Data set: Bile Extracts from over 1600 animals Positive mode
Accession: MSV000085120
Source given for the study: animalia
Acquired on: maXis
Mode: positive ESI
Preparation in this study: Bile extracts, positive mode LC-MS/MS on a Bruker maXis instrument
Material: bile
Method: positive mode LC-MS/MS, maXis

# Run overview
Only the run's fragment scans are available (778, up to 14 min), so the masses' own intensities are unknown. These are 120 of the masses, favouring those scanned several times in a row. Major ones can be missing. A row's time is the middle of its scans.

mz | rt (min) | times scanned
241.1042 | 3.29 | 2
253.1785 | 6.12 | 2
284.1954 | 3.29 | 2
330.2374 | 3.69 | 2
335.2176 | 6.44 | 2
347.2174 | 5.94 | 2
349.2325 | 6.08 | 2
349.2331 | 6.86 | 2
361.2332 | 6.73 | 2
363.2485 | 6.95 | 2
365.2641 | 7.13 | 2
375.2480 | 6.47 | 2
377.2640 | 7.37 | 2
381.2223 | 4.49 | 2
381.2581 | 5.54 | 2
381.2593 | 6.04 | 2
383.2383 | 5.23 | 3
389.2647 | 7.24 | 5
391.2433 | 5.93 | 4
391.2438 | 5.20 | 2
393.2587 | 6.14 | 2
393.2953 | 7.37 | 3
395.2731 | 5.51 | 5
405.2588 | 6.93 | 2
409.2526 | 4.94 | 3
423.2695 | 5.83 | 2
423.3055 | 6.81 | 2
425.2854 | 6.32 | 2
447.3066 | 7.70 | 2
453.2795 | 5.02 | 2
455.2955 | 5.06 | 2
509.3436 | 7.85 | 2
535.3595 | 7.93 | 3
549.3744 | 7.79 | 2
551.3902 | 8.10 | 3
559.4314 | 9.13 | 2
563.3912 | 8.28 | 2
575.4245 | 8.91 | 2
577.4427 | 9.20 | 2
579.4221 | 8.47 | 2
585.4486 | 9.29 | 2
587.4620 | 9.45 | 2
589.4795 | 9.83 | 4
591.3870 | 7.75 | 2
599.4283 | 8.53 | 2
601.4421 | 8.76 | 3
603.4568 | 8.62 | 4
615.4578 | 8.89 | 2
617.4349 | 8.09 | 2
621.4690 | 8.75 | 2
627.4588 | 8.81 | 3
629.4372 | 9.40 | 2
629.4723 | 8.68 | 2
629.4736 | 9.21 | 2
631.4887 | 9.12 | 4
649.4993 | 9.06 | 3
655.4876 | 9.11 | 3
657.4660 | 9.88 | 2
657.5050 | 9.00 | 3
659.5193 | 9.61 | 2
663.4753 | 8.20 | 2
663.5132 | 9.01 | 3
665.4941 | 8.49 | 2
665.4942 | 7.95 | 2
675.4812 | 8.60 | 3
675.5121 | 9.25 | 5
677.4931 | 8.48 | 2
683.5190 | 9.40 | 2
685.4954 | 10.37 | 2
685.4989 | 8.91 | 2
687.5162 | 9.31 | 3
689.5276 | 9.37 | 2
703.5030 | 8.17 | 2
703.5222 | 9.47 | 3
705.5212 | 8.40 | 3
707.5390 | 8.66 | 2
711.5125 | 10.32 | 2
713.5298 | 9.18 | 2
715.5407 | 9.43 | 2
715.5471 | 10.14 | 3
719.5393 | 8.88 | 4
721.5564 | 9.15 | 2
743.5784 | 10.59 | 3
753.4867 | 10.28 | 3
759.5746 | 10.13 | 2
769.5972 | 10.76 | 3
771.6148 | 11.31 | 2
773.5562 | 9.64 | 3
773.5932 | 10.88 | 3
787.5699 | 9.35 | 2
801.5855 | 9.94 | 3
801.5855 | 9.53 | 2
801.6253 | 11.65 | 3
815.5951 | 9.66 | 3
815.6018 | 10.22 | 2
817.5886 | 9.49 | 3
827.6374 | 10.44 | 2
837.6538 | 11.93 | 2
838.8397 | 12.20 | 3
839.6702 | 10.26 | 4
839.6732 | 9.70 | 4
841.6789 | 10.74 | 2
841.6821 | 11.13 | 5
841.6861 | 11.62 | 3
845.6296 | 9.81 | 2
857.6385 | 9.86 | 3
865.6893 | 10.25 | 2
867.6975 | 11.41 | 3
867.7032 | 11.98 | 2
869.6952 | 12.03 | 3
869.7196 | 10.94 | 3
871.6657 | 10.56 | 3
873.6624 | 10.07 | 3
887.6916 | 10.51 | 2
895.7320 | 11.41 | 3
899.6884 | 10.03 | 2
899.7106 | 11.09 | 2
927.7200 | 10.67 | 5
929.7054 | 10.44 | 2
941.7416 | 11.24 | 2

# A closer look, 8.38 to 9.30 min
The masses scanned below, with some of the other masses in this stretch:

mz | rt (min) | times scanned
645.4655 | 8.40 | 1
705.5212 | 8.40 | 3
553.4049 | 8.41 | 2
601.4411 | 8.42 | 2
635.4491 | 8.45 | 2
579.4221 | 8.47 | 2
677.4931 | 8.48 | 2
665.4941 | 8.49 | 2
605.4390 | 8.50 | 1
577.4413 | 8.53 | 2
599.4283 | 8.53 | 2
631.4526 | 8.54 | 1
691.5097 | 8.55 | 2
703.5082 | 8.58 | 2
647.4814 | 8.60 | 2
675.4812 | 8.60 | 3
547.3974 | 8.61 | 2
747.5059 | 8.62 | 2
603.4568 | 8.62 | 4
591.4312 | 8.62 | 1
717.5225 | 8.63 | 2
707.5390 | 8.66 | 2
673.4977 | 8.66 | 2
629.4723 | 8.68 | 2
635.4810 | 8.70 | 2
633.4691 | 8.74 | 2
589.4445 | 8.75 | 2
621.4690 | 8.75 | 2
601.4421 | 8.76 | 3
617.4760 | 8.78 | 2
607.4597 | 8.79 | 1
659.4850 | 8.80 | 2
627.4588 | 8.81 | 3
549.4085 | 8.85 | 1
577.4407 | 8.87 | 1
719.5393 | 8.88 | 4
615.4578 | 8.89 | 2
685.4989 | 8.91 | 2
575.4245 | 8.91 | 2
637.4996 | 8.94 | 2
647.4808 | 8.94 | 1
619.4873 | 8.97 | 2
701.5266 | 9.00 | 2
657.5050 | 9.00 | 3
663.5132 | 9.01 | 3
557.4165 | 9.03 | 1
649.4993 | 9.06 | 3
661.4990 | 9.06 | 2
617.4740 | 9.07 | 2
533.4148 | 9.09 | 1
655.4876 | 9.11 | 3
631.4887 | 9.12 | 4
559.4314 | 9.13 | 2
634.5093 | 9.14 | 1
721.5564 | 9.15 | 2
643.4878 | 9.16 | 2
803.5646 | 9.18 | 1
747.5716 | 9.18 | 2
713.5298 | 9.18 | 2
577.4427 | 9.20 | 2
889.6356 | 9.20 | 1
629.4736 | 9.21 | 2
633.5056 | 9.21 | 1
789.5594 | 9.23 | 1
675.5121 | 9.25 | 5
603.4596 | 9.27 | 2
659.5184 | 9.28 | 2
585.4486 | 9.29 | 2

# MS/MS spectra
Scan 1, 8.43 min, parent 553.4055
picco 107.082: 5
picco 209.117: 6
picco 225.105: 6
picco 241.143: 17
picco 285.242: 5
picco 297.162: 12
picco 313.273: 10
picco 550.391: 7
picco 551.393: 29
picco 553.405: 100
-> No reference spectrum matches. Formula: undetermined.

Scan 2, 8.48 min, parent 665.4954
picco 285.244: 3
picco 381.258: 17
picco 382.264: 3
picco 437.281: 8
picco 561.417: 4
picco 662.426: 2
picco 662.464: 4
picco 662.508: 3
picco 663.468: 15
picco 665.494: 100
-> Tentative composition C37H70NaO8+. Another ion of the same compound would help confirm this.

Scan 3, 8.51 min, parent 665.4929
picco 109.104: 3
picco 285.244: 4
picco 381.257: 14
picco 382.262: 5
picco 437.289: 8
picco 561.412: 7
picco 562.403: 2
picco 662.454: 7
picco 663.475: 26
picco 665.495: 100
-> Tentative composition C37H70NaO8+. Another ion of the same compound would help confirm this.

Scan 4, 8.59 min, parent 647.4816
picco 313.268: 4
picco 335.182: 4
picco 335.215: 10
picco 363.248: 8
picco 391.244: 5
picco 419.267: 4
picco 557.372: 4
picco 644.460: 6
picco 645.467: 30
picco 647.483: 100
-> Composition C37H68NaO7+; not identified further. This scan alone may not settle the call.

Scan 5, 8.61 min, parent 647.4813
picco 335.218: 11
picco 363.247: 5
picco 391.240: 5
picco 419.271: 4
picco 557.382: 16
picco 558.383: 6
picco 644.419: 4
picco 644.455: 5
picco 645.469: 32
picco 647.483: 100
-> Composition C37H68NaO7+; not identified further. This scan alone may not settle the call.

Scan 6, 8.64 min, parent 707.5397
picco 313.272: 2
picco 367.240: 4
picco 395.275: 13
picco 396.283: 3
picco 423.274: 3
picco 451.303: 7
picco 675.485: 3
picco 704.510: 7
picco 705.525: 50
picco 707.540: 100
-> Tentative composition C38H77NO8P+. The selected precursor is its M+1 isotope peak.

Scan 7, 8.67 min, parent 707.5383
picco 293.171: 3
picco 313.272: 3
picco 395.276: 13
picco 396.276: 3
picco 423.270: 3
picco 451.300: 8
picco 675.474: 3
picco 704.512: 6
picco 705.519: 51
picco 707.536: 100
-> Composition C38H77NO8P+; not identified further. The selected precursor is its M+1 isotope peak.

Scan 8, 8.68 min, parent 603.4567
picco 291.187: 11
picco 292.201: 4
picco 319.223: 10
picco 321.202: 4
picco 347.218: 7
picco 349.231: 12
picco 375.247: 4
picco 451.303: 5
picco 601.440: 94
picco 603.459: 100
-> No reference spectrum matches. Tentative formulas, best first: C32H63N2O8+ 0.34.

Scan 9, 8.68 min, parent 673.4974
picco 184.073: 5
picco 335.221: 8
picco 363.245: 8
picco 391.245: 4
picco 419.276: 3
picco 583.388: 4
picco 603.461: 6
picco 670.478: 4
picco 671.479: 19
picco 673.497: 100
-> Tentative composition C39H70NaO7+. Another ion of the same compound would help confirm this.

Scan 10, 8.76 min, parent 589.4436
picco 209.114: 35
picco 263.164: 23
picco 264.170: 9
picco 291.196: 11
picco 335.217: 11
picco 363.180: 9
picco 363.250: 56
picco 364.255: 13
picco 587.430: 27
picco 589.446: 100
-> Tentative composition C34H62NaO6+. Another ion of the same compound would help confirm this.
Peak formulas, by exact mass:
209.114 C10H18NaO3+
291.196 C18H27O3+
335.217 C18H32NaO4+
363.180 C18H28NaO6+
589.446 C34H62NaO6+ precursor

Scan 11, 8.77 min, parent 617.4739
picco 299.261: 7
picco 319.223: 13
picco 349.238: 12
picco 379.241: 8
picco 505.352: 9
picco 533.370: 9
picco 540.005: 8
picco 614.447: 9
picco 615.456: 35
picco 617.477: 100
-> Tentative composition C36H66NaO6+. This scan alone may not settle the call.

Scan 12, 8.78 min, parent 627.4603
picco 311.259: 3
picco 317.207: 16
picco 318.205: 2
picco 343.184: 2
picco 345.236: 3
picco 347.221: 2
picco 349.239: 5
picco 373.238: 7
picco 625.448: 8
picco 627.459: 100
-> Tentative composition C39H63O6+. This scan alone may not settle the call.

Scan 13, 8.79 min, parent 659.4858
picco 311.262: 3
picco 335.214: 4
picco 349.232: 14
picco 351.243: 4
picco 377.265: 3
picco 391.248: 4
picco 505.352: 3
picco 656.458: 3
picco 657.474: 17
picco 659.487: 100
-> Tentative composition C40H67O7+. Another ion of the same compound would help confirm this.

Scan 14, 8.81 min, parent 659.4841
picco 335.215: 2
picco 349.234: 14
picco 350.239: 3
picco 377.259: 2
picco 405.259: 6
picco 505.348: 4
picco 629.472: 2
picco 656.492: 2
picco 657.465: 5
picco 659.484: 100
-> Tentative composition C40H67O7+. Another ion of the same compound would help confirm this.
Peak formulas, by exact mass:
349.234 C21H33O4+
405.259 C24H37O5+
505.348 C30H49O6+ (loss of C10H18O)
629.472 C39H65O6+ (loss of CH2O)
659.484 C40H67O7+ precursor

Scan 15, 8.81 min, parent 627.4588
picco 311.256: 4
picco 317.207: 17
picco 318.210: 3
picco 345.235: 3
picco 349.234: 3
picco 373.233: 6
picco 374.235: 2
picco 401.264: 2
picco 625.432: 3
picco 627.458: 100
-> Tentative composition C39H63O6+. This scan alone may not settle the call.

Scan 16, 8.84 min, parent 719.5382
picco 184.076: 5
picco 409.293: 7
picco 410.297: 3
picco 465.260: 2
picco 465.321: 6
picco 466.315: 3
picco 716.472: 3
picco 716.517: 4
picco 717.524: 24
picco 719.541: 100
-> Tentative composition C39H77NO8P+. The selected precursor is its M+1 isotope peak.

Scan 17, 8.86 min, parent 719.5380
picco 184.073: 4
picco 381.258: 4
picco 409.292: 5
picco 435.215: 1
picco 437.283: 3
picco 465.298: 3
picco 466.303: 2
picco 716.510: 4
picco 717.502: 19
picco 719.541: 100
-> Tentative composition C39H77NO8P+. The selected precursor is its M+1 isotope peak.

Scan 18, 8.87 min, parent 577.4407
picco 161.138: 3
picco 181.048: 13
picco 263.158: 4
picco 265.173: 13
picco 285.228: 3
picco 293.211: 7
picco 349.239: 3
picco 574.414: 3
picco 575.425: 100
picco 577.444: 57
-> Tentative composition C33H62NaO6+. Another ion of the same compound would help confirm this.

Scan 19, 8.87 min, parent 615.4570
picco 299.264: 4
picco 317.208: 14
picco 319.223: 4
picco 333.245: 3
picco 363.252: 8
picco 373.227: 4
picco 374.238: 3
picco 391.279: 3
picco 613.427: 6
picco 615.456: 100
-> Tentative composition C36H64NaO6+.
Peak formulas, by exact mass:
319.223 C18H32NaO3+
391.279 C22H40NaO4+
615.456 C36H64NaO6+ precursor

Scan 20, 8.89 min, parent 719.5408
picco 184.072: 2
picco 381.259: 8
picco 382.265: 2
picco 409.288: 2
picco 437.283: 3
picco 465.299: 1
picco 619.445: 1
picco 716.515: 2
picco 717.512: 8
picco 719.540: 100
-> Tentative composition C39H77NO8P+. The selected precursor is its M+1 isotope peak.

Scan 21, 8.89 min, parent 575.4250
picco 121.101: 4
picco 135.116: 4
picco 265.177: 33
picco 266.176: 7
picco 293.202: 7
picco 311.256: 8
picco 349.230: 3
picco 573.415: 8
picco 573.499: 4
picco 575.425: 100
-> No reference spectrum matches. Tentative formulas, best first: C30H59N2O8+ 0.12. Low-mass fragments fit 121.101 C9H13+.

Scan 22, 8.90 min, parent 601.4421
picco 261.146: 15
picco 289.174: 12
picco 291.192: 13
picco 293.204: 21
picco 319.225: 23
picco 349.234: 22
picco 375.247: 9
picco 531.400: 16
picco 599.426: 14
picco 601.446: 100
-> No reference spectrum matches. Formula: undetermined.

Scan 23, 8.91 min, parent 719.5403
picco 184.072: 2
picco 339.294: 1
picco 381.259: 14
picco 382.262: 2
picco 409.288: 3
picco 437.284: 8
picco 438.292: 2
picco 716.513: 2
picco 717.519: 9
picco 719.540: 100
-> Tentative composition C39H77NO8P+. The selected precursor is its M+1 isotope peak.

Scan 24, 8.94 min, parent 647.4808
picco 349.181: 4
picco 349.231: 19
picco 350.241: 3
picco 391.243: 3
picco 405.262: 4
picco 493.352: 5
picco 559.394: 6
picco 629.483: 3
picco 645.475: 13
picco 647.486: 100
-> Tentative composition C37H68NaO7+. This scan alone may not settle the call.

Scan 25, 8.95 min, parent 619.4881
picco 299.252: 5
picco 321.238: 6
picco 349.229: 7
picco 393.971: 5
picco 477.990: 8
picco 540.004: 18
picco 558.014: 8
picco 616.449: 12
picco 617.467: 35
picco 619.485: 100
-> Tentative composition C36H68NaO6+. Another ion of the same compound would help confirm this.

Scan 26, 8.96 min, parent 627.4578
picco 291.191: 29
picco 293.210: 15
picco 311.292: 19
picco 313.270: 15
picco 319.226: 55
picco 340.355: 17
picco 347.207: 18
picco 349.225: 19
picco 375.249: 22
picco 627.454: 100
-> Tentative composition C37H64NaO6+. Another ion of the same compound would help confirm this.
Peak formulas, by exact mass:
291.191 C16H28NaO3+
311.292 C20H39O2+
627.454 C37H64NaO6+ precursor

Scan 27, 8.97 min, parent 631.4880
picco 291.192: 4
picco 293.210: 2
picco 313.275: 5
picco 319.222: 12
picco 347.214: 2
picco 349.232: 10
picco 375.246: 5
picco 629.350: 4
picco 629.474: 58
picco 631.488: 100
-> Composition C37H68NaO6+; not identified further.

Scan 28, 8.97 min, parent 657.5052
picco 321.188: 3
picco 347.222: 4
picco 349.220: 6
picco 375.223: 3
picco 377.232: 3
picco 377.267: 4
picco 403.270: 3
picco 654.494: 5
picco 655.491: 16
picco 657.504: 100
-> Tentative composition C39H70NaO6+. This scan alone may not settle the call.

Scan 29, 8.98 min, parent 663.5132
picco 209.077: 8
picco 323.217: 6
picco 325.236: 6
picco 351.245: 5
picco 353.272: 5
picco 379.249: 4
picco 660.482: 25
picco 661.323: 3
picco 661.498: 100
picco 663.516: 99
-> Tentative composition C38H72NaO7+. This scan alone may not settle the call.

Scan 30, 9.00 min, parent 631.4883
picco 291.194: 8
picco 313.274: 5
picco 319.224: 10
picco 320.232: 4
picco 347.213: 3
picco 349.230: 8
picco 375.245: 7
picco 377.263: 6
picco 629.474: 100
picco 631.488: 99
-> Composition C37H68NaO6+; not identified further.

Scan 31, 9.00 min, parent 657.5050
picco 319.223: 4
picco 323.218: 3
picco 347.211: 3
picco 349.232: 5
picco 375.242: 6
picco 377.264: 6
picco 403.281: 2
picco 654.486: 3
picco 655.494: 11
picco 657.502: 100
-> Tentative composition C39H70NaO6+. This scan alone may not settle the call.

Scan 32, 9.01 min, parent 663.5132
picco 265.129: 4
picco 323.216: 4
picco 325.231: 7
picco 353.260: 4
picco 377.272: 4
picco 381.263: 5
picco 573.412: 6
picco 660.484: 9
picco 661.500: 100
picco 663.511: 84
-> Tentative composition C38H72NaO7+. This scan alone may not settle the call.

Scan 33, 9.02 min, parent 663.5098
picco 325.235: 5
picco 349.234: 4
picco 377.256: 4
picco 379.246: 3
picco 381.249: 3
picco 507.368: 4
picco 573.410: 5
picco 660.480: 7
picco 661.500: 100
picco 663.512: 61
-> Tentative composition C38H72NaO7+. This scan alone may not settle the call.

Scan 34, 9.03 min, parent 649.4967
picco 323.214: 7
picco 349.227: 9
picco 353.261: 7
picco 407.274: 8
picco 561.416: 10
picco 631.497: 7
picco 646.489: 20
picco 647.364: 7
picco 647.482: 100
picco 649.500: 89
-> Tentative composition C37H70NaO7+. Another ion of the same compound would help confirm this.

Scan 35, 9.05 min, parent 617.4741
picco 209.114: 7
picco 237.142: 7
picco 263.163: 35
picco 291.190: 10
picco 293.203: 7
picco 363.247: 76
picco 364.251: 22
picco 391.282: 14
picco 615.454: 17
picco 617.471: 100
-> Tentative composition C38H65O6+. Another ion of the same compound would help confirm this.

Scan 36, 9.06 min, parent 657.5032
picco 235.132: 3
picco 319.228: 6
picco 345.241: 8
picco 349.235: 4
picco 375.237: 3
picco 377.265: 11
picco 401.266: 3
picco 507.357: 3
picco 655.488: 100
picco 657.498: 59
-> Tentative composition C39H70NaO6+. This scan alone may not settle the call.

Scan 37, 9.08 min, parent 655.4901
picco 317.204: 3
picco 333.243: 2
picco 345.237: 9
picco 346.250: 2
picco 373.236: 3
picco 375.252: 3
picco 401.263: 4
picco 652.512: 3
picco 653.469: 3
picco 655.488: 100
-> Tentative composition C39H68NaO6+.
Peak formulas, by exact mass:
333.243 C21H33O3+
345.237 C20H34NaO3+
401.263 C23H38NaO4+
655.488 C39H68NaO6+ precursor

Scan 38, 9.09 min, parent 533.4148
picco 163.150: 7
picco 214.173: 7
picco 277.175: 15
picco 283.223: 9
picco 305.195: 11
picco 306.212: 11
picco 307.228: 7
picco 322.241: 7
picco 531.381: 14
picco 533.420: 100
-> Tentative composition C31H58NaO5+. This scan alone may not settle the call.

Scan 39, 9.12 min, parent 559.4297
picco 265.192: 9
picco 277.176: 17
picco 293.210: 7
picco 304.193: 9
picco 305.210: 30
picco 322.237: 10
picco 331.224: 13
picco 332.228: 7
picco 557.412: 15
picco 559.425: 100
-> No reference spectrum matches. Tentative formulas, best first: C30H59N2O7+ 0.17.

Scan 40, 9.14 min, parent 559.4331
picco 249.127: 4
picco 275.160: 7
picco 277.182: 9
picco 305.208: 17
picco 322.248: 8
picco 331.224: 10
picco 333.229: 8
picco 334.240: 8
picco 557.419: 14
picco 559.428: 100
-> Tentative composition C33H60NaO5+. This scan alone may not settle the call.

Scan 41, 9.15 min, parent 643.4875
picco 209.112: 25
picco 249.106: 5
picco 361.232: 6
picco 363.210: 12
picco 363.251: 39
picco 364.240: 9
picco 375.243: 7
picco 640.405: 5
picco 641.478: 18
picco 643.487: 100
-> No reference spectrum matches. Tentative formulas, best first: C35H67N2O8+ 0.12.

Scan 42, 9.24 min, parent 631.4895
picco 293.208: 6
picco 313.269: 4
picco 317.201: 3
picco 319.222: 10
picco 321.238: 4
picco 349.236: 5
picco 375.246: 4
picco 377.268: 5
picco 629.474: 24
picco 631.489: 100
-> Tentative composition C37H68NaO6+.

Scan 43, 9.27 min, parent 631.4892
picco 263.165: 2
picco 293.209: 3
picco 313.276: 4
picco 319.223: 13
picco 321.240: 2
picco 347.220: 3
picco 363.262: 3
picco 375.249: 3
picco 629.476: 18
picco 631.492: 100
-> Composition C37H68NaO6+; not identified further. This scan alone may not settle the call.
Peak formulas, by exact mass:
263.165 C16H23O3+
313.276 C19H37O3+
319.223 C18H32NaO3+
375.249 C21H36NaO4+
631.492 C37H68NaO6+ precursor

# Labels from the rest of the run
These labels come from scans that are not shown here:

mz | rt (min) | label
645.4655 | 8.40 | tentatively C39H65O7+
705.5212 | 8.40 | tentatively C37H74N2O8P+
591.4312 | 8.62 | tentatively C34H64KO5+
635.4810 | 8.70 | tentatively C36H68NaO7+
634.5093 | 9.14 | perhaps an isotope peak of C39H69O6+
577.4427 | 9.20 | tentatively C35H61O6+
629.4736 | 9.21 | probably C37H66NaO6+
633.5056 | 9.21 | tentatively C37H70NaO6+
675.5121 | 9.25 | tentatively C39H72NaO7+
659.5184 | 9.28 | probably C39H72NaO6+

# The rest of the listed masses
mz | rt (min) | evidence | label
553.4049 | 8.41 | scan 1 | unassigned
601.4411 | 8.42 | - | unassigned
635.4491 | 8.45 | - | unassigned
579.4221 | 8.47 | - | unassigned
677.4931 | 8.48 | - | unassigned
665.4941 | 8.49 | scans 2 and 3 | tentatively C37H70NaO8+
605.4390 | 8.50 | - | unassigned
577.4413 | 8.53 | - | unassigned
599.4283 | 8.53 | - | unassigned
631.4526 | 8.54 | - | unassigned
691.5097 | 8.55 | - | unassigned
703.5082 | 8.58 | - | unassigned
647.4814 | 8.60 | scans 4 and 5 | probably C37H68NaO7+
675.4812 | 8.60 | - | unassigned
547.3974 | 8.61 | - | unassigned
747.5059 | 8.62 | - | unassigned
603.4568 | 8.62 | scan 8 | unassigned
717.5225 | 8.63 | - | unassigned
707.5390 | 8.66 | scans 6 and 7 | perhaps an isotope peak of C38H77NO8P+
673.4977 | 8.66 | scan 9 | tentatively C39H70NaO7+
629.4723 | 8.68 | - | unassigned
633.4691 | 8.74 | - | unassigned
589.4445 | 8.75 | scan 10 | tentatively C34H62NaO6+
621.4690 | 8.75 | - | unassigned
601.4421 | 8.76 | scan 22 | unassigned
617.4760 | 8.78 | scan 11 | tentatively C36H66NaO6+
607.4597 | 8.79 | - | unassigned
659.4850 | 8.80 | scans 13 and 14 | tentatively C40H67O7+
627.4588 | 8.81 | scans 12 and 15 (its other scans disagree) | tentatively C39H63O6+
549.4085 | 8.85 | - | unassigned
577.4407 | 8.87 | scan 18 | tentatively C33H62NaO6+
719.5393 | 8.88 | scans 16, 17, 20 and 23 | perhaps an isotope peak of C39H77NO8P+
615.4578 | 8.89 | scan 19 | tentatively C36H64NaO6+
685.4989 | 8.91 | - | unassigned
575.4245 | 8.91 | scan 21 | unassigned
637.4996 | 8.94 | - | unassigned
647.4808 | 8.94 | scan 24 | tentatively C37H68NaO7+
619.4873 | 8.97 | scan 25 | tentatively C36H68NaO6+
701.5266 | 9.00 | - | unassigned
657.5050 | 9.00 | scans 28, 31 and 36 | tentatively C39H70NaO6+
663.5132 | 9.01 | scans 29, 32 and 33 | tentatively C38H72NaO7+
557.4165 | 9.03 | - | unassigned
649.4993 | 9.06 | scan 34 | tentatively C37H70NaO7+
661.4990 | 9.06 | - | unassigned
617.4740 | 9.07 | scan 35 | tentatively C38H65O6+
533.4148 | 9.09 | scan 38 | tentatively C31H58NaO5+
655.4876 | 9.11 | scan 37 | tentatively C39H68NaO6+
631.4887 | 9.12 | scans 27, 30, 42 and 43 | probably C37H68NaO6+
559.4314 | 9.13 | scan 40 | tentatively C33H60NaO5+
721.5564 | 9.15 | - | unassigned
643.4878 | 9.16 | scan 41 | unassigned
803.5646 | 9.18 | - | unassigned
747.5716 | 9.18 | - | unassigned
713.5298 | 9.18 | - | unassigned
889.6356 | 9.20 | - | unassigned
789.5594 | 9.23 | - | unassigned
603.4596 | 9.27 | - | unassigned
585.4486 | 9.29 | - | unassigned